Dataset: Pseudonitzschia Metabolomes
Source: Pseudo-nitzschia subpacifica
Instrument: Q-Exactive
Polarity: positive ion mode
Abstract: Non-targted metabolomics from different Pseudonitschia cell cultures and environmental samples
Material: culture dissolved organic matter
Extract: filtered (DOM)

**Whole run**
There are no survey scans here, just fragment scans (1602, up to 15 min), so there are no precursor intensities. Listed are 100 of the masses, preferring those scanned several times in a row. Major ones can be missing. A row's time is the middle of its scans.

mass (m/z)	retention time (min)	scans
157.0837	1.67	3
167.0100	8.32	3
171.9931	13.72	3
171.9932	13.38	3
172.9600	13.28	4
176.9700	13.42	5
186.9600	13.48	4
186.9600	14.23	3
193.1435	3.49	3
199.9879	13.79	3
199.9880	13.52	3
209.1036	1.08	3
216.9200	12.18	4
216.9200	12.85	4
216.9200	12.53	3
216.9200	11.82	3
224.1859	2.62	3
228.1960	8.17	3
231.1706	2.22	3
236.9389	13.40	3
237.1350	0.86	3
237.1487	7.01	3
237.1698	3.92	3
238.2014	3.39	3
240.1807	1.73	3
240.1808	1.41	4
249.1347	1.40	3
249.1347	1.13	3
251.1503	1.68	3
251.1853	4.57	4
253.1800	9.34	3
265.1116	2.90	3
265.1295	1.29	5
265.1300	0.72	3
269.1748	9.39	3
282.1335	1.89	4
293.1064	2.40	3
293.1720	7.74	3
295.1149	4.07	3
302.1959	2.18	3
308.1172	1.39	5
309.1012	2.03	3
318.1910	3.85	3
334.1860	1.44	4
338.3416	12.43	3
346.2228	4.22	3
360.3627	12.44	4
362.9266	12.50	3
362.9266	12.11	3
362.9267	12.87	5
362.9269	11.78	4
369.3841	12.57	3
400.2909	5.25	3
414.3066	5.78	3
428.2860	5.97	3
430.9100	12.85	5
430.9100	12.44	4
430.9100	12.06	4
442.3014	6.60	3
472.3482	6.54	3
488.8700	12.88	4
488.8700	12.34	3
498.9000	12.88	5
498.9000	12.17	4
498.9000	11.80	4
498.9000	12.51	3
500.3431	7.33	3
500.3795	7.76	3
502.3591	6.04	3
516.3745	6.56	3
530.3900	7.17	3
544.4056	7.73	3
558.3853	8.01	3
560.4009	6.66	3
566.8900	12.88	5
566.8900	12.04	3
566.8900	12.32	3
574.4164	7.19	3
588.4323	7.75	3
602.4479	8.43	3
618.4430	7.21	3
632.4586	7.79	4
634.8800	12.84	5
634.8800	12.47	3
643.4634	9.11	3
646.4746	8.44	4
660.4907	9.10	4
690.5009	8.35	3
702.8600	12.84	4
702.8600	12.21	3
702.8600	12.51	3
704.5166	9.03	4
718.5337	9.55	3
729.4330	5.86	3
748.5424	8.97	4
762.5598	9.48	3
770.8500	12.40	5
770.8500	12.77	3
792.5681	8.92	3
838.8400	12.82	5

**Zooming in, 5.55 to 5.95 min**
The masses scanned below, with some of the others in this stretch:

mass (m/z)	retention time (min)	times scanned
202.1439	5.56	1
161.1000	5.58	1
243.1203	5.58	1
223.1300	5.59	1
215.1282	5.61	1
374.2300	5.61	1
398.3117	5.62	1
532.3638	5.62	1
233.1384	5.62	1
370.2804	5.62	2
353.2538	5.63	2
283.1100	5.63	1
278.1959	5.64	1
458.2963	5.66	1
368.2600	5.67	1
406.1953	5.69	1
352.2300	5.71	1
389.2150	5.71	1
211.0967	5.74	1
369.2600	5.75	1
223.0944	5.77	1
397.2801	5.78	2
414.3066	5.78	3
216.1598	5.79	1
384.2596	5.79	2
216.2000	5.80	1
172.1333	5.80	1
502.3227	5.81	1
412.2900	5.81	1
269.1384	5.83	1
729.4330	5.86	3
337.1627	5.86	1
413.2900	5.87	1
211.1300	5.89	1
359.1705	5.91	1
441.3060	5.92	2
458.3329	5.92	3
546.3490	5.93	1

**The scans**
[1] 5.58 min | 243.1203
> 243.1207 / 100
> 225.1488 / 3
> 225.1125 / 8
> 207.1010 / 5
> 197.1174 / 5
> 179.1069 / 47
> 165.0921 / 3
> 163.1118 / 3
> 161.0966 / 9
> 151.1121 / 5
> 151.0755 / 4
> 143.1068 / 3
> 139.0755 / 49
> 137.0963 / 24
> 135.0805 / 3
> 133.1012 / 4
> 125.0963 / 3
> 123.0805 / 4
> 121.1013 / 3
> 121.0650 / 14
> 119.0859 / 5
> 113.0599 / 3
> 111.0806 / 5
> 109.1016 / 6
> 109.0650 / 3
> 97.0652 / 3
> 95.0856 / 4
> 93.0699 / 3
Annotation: Best ion formula, uncertain: C10H20NaO5+. Another ion of the same compound would help confirm this. Confidence 0.76.
Annotated peaks: 93.0699 C7H9+; 95.0856 C7H11+; 97.0652 C6H9O+; 109.0650 C7H9O+; 109.1016 C8H13+; 111.0806 C7H11O+; 113.0599 C6H9O2+; 119.0859 C9H11+; 121.0650 C8H9O+; 121.1013 C9H13+; 123.0805 C8H11O+; 125.0963 C8H13O+; 133.1012 C10H13+; 135.0805 C9H11O+; 137.0963 C9H13O+; 139.0755 C8H11O2+; 143.1068 C8H15O2+; 151.0755 C9H11O2+; 151.1121 C10H15O+; 165.0921 C10H13O2+; 243.1207 C10H20NaO5+ (precursor)

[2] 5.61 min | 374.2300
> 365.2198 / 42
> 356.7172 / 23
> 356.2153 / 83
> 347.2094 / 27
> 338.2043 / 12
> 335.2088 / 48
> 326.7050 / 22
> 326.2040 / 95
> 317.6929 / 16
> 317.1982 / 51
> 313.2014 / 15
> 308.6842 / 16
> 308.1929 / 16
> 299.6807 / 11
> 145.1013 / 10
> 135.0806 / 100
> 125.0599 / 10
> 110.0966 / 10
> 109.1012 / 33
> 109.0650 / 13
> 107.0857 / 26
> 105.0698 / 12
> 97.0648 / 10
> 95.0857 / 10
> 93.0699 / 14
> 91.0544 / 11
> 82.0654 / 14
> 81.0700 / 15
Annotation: Low-mass fragments fit 145.1013 C11H13+, 135.0806 C9H11O+, 125.0599 C7H9O2+, 110.0966 C7H12N+, 109.1012 C8H13+, 109.0650 C7H9O+, 107.0857 C8H11+, 105.0698 C8H9+, 97.0648 C6H9O+, 95.0857 C7H11+, 93.0699 C7H9+, 91.0544 C7H7+, 82.0654 C5H8N+, 81.0700 C6H9+.

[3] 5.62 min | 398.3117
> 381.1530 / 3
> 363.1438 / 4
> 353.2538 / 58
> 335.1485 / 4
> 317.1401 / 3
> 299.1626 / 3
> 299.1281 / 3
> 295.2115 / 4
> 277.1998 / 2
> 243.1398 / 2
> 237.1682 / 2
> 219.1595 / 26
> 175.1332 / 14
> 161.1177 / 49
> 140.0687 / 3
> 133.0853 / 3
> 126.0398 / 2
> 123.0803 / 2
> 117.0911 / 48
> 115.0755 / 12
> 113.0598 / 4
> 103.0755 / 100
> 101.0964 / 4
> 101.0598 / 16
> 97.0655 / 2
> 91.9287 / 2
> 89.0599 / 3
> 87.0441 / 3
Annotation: C19H44NO7+; most likely C19H40O7 as [M+NH4]+. No structure assigned. Confidence 0.81. Class: Organooxygen compounds.
Annotated peaks: 101.0598 C5H9O2+; 101.0964 C6H13O+; 103.0755 C5H11O2+; 115.0755 C6H11O2+; 117.0911 C6H13O2+; 161.1177 C8H17O3+; 175.1332 C9H19O3+; 353.2538 C17H37O7+ (C2H7N lost)

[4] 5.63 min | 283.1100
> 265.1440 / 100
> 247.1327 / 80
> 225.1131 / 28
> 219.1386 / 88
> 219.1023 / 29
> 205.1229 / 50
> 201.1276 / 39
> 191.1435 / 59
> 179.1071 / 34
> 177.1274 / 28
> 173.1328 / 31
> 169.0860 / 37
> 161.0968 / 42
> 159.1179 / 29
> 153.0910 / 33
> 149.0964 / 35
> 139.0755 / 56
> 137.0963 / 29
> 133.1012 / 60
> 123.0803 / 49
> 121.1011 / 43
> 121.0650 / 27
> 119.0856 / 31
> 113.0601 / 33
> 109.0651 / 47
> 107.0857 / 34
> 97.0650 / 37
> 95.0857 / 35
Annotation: Mass differences fit HCl to 247.1327. Low-mass fragments fit 173.1328 C13H17+, 149.0964 C10H13O+, 137.0963 C9H13O+, 133.1012 C10H13+, 123.0803 C8H11O+, 121.1011 C9H13+, 121.0650 C8H9O+, 119.0856 C9H11+, 113.0601 C6H9O2+, 109.0651 C7H9O+, 107.0857 C8H11+, 97.0650 C6H9O+, 95.0857 C7H11+.

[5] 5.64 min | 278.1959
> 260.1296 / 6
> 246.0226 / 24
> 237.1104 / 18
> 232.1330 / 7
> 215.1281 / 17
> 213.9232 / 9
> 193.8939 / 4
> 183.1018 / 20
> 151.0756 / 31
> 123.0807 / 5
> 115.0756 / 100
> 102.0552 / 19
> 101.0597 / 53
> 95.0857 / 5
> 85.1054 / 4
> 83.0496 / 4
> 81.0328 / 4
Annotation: Ranked ion formulas (unconfirmed): C13H28NO5+ 0.55. Under C13H28NO5+: peaks explained: 215.1281 C11H19O4+, 183.1018 C10H15O3+, 151.0756 C9H11O2+, 123.0807 C8H11O+, 115.0756 C6H11O2+, 101.0597 C5H9O2+, 95.0857 C7H11+, 83.0496 C5H7O+.

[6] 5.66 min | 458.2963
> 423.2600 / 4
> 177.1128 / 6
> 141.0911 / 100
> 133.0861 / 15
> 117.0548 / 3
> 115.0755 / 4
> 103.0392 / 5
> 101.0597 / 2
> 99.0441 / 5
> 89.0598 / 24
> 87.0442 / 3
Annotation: C20H44NO10+; most likely C20H40O10 as [M+NH4]+. No structure assigned. Confidence 0.87.
Annotated peaks: 89.0598 C4H9O2+; 99.0441 C5H7O2+; 103.0392 C4H7O3+; 115.0755 C6H11O2+; 133.0861 C6H13O3+; 141.0911 C8H13O2+; 177.1128 C8H17O4+

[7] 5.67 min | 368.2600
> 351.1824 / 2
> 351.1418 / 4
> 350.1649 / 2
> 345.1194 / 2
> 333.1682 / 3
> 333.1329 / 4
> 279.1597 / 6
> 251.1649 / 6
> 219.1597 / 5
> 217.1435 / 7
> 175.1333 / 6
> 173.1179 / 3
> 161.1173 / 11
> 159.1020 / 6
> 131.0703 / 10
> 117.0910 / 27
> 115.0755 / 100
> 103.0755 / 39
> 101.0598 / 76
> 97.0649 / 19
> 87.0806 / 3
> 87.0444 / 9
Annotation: Low-mass fragments fit 161.1173 C8H17O3+, 159.1020 C8H15O3+, 131.0703 C6H11O3+, 117.0910 C6H13O2+, 115.0755 C6H11O2+, 103.0755 C5H11O2+, 101.0598 C5H9O2+, 97.0649 C6H9O+, 87.0444 C4H7O2+. Ranked ion formulas (unconfirmed): C24H34NO2+ 0.09.

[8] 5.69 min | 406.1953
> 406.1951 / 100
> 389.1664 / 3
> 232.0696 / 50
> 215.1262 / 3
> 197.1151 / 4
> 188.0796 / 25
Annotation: Best ion formula, uncertain: C18H29N3NaO6+. Confidence 0.61.
Annotated peaks: 188.0796 C8H11N3NaO+; 197.1151 C9H18NaO3+; 215.1262 C9H20NaO4+; 232.0696 C9H11N3NaO3+; 406.1951 C18H29N3NaO6+ (precursor)

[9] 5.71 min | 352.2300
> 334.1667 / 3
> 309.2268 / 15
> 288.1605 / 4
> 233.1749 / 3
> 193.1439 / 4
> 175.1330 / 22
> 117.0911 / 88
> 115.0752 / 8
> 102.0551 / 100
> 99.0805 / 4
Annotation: Low-mass fragments fit 117.0911 C6H13O2+, 115.0752 C6H11O2+, 102.0551 C4H8NO2+. Ranked ion formulas (unconfirmed): C20H34NO2S+ 0.11.

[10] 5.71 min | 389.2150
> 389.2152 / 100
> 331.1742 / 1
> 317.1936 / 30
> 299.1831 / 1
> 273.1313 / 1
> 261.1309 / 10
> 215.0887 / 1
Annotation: Composition C17H34NaO8+; not identified further. A better scan would help confirm this. Confidence 0.92.
Annotated peaks: 261.1309 C10H22NaO6+; 317.1936 C14H30NaO6+ (C3H4O2 lost); 389.2152 C17H34NaO8+ (precursor)

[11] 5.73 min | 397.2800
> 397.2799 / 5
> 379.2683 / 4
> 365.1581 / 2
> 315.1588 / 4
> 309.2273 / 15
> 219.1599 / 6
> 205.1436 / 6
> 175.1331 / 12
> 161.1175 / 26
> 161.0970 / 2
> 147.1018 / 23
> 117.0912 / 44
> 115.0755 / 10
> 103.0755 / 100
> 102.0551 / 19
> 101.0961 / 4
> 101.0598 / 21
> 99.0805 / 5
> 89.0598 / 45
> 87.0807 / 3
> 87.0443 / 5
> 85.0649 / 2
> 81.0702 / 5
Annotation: C19H41O8+; most likely C19H40O8 as [M+H]+. No structure assigned. Confidence 0.89. Class: Organooxygen compounds.
Annotated peaks: 81.0702 C6H9+; 87.0443 C4H7O2+; 89.0598 C4H9O2+; 99.0805 C6H11O+; 101.0598 C5H9O2+; 103.0755 C5H11O2+; 115.0755 C6H11O2+; 117.0912 C6H13O2+; 147.1018 C7H15O3+; 161.1175 C8H17O3+; 175.1331 C9H19O3+; 205.1436 C10H21O4+; 219.1599 C11H23O4+; 309.2273 C15H33O6+ (C4H8O2 lost); 379.2683 C19H39O7+ (H2O lost); 397.2799 C19H41O8+ (precursor)

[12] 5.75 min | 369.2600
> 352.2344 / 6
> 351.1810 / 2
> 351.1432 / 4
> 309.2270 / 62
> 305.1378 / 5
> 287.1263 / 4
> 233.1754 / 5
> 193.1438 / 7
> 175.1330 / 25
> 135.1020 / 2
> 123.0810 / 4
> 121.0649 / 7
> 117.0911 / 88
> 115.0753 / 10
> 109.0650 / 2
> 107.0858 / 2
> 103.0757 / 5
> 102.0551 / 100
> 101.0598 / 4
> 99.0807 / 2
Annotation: C16H37N2O7+; most likely C16H33NO7 as [M+NH4]+. No structure assigned. Confidence 0.81.
Annotated peaks: 101.0598 C5H9O2+; 102.0551 C4H8NO2+; 103.0757 C5H11O2+; 115.0753 C6H11O2+; 117.0911 C6H13O2+; 121.0649 C8H9O+; 175.1330 C9H19O3+; 193.1438 C9H21O4+; 233.1754 C12H25O4+; 309.2270 C15H33O6+ (CH4N2O lost); 352.2344 C16H34NO7+ (NH3 lost)

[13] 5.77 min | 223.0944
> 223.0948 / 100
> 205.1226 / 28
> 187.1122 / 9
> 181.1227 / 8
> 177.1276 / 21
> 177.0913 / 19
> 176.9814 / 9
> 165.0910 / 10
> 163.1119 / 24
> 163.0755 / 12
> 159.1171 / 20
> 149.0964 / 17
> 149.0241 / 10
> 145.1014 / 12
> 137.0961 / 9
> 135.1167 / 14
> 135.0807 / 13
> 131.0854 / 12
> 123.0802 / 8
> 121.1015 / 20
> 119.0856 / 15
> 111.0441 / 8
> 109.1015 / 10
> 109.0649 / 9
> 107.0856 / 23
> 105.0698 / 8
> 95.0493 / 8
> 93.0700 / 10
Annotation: C10H16NaO4+; most likely C10H16O4 as [M+Na]+. No structure assigned. Confidence 0.74.
Annotated peaks: 93.0700 C7H9+; 95.0493 C6H7O+; 105.0698 C8H9+; 107.0856 C8H11+; 109.0649 C7H9O+; 109.1015 C8H13+; 111.0441 C6H7O2+; 119.0856 C9H11+; 121.1015 C9H13+; 123.0802 C8H11O+; 131.0854 C10H11+; 135.0807 C9H11O+; 137.0961 C9H13O+ (CH3NaO3 lost); 149.0964 C10H13O+; 163.0755 C10H11O2+; 165.0910 C10H13O2+; 223.0948 C10H16NaO4+ (precursor)

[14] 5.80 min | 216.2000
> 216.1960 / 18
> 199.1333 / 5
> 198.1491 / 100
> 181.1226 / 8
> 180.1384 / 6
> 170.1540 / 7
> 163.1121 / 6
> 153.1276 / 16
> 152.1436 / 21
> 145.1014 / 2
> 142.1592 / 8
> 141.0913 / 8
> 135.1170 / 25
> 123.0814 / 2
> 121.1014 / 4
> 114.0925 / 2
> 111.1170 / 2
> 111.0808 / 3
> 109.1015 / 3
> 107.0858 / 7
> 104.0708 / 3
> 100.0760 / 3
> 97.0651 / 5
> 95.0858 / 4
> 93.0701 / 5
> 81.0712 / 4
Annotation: Unassigned.

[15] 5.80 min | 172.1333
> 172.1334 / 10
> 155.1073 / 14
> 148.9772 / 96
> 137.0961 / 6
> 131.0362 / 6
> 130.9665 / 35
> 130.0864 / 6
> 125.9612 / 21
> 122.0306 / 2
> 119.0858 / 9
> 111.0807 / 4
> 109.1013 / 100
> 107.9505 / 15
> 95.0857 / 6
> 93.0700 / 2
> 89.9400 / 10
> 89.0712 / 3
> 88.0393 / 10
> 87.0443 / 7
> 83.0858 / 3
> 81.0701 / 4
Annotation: C9H18NO2+; most likely C9H14O2 as [M+NH4]+. No structure assigned. Much of the strong signal is not assigned to this ion.

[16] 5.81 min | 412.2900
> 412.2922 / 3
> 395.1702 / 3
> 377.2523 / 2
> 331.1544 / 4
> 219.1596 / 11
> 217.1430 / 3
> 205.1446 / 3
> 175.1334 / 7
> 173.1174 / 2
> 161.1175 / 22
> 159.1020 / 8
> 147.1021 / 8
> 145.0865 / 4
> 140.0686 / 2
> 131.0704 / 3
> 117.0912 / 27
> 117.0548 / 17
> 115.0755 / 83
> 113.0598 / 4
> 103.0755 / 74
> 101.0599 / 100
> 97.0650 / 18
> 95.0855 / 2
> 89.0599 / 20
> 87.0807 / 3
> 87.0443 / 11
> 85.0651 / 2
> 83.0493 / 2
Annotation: C19H42NO8+; most likely C19H38O8 as [M+NH4]+. No structure assigned. Confidence 0.82.
Annotated peaks: 87.0443 C4H7O2+; 89.0599 C4H9O2+; 97.0650 C6H9O+; 101.0599 C5H9O2+; 103.0755 C5H11O2+; 115.0755 C6H11O2+; 117.0548 C5H9O3+; 117.0912 C6H13O2+; 147.1021 C7H15O3+; 159.1020 C8H15O3+; 161.1175 C8H17O3+; 175.1334 C9H19O3+; 219.1596 C11H23O4+; 412.2922 C19H42NO8+ (precursor)

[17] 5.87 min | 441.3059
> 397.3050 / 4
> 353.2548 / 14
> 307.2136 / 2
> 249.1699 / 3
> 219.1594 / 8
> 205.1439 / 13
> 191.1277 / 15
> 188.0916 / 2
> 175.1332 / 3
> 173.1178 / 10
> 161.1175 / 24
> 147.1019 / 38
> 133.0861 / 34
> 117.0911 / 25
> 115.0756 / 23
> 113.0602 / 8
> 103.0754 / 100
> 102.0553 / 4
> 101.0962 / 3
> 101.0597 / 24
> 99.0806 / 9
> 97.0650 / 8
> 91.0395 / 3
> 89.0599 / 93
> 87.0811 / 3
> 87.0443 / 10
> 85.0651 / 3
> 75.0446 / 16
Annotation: C21H45O9+; most likely C21H44O9 as [M+H]+. No structure assigned. Confidence 0.87. Class: Organooxygen compounds.
Annotated peaks: 75.0446 C3H7O2+; 87.0443 C4H7O2+; 89.0599 C4H9O2+; 97.0650 C6H9O+; 99.0806 C6H11O+; 101.0597 C5H9O2+; 103.0754 C5H11O2+; 113.0602 C6H9O2+; 115.0756 C6H11O2+; 117.0911 C6H13O2+; 133.0861 C6H13O3+; 147.1019 C7H15O3+; 161.1175 C8H17O3+; 173.1178 C9H17O3+; 191.1277 C9H19O4+; 205.1439 C10H21O4+; 219.1594 C11H23O4+; 353.2548 C17H37O7+ (C4H8O2 lost)

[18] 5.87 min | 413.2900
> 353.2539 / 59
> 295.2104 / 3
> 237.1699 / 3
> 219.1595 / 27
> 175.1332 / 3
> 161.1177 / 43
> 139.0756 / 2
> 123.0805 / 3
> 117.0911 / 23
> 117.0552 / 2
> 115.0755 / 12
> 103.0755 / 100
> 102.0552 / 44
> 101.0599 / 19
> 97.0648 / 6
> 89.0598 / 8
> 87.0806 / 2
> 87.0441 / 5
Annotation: Best ion formula, uncertain: C23H41O6+. Confidence 0.51.
Annotated peaks: 87.0441 C4H7O2+; 97.0648 C6H9O+; 101.0599 C5H9O2+; 103.0755 C5H11O2+; 115.0755 C6H11O2+; 117.0911 C6H13O2+; 161.1177 C8H17O3+; 219.1595 C11H23O4+

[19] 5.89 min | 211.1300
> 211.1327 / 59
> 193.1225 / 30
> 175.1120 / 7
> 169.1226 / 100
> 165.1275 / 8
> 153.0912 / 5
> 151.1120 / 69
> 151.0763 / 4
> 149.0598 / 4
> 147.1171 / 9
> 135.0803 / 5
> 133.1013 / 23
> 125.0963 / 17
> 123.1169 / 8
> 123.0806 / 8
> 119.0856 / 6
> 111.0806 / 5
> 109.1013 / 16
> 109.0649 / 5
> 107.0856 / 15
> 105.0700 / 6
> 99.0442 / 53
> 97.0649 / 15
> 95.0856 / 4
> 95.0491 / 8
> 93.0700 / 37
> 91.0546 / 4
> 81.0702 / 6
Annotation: Low-mass fragments fit 169.1226 C10H17O2+, 135.0803 C9H11O+. Ranked ion formulas (unconfirmed): C10H20NaO3+ 0.09.

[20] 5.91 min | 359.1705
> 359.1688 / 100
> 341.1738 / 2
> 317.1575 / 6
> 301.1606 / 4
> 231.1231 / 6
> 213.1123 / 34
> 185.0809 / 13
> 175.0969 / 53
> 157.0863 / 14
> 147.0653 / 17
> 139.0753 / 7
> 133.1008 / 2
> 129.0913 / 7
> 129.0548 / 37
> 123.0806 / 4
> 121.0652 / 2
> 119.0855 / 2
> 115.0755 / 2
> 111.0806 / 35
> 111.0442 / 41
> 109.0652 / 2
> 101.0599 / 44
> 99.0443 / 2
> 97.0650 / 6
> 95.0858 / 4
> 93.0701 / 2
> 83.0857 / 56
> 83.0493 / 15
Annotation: Best ion formula, uncertain: C17H27O8+. Confidence 0.78.
Annotated peaks: 83.0493 C5H7O+; 83.0857 C6H11+; 93.0701 C7H9+; 95.0858 C7H11+; 97.0650 C6H9O+; 101.0599 C5H9O2+; 111.0442 C6H7O2+; 111.0806 C7H11O+; 121.0652 C8H9O+; 123.0806 C8H11O+; 129.0548 C6H9O3+; 129.0913 C7H13O2+; 139.0753 C8H11O2+; 147.0653 C6H11O4+; 157.0863 C8H13O3+; 175.0969 C8H15O4+; 185.0809 C9H13O4+; 213.1123 C11H17O4+; 231.1231 C11H19O5+; 359.1688 C17H27O8+ (precursor)

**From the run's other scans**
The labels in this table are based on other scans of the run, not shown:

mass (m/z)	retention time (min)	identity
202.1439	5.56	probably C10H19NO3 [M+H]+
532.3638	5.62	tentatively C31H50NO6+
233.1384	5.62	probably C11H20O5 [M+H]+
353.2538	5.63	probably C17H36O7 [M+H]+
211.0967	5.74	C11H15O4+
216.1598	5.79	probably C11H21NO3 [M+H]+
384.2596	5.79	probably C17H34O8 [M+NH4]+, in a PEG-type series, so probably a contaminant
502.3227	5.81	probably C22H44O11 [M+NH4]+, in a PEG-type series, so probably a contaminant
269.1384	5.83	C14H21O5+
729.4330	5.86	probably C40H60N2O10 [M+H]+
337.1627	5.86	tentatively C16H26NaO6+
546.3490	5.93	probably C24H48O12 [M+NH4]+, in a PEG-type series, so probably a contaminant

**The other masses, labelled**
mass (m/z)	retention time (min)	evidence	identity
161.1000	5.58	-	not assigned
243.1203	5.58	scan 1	tentatively C10H20NaO5+
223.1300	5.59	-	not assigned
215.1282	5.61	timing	probably [M+H-H2O]+ of the molecule that gives 233.1384 (C11H20O5)
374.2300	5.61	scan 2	not assigned
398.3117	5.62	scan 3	probably C19H40O7 [M+NH4]+
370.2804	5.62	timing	probably [M+NH4]+ of the molecule that gives 353.2538 (C17H36O7)
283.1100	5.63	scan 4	not assigned
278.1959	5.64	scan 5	not assigned
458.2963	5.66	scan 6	probably C20H40O10 [M+NH4]+, in a PEG-type series, so probably a contaminant
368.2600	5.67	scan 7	not assigned
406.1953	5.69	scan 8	tentatively C18H29N3NaO6+
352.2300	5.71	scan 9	not assigned
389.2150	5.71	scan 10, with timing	probably [M+Na]+ of the molecule that gives 384.2596 (C17H34O8), in a PEG-type series, so probably a contaminant
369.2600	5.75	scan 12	probably C16H33NO7 [M+NH4]+
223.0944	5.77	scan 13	probably C10H16O4 [M+Na]+
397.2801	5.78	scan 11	probably C19H40O8 [M+H]+
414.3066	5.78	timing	probably [M+NH4]+ of the molecule that gives 397.2801 (C19H40O8)
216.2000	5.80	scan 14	not assigned
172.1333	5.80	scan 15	probably C9H14O2 [M+NH4]+ (the spectrum may be mixed)
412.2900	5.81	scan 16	probably C19H38O8 [M+NH4]+
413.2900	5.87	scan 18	tentatively C23H41O6+
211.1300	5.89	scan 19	not assigned
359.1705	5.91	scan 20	tentatively C17H27O8+
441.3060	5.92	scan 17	probably C21H44O9 [M+H]+
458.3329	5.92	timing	probably [M+NH4]+ of the molecule that gives 441.3060 (C21H44O9)

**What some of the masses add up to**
- At 5.62 min, 2 masses probably come from one molecule, C11H20O5: 233.1384 [M+H]+ and 215.1282 [M+H-H2O]+.
- At 5.63 min, 2 masses probably come from one molecule, C17H36O7: 353.2538 [M+H]+ and 370.2804 [M+NH4]+.
- At 5.78 min, 2 masses probably come from one molecule, C19H40O8: 397.2801 [M+H]+ and 414.3066 [M+NH4]+.
- At 5.79 min, 2 masses probably come from one molecule, C17H34O8, in a PEG-type series, so probably a contaminant: 384.2596 [M+NH4]+ and 389.2150 [M+Na]+.
- At 5.92 min, 2 masses probably come from one molecule, C21H44O9: 441.3060 [M+H]+ and 458.3329 [M+NH4]+.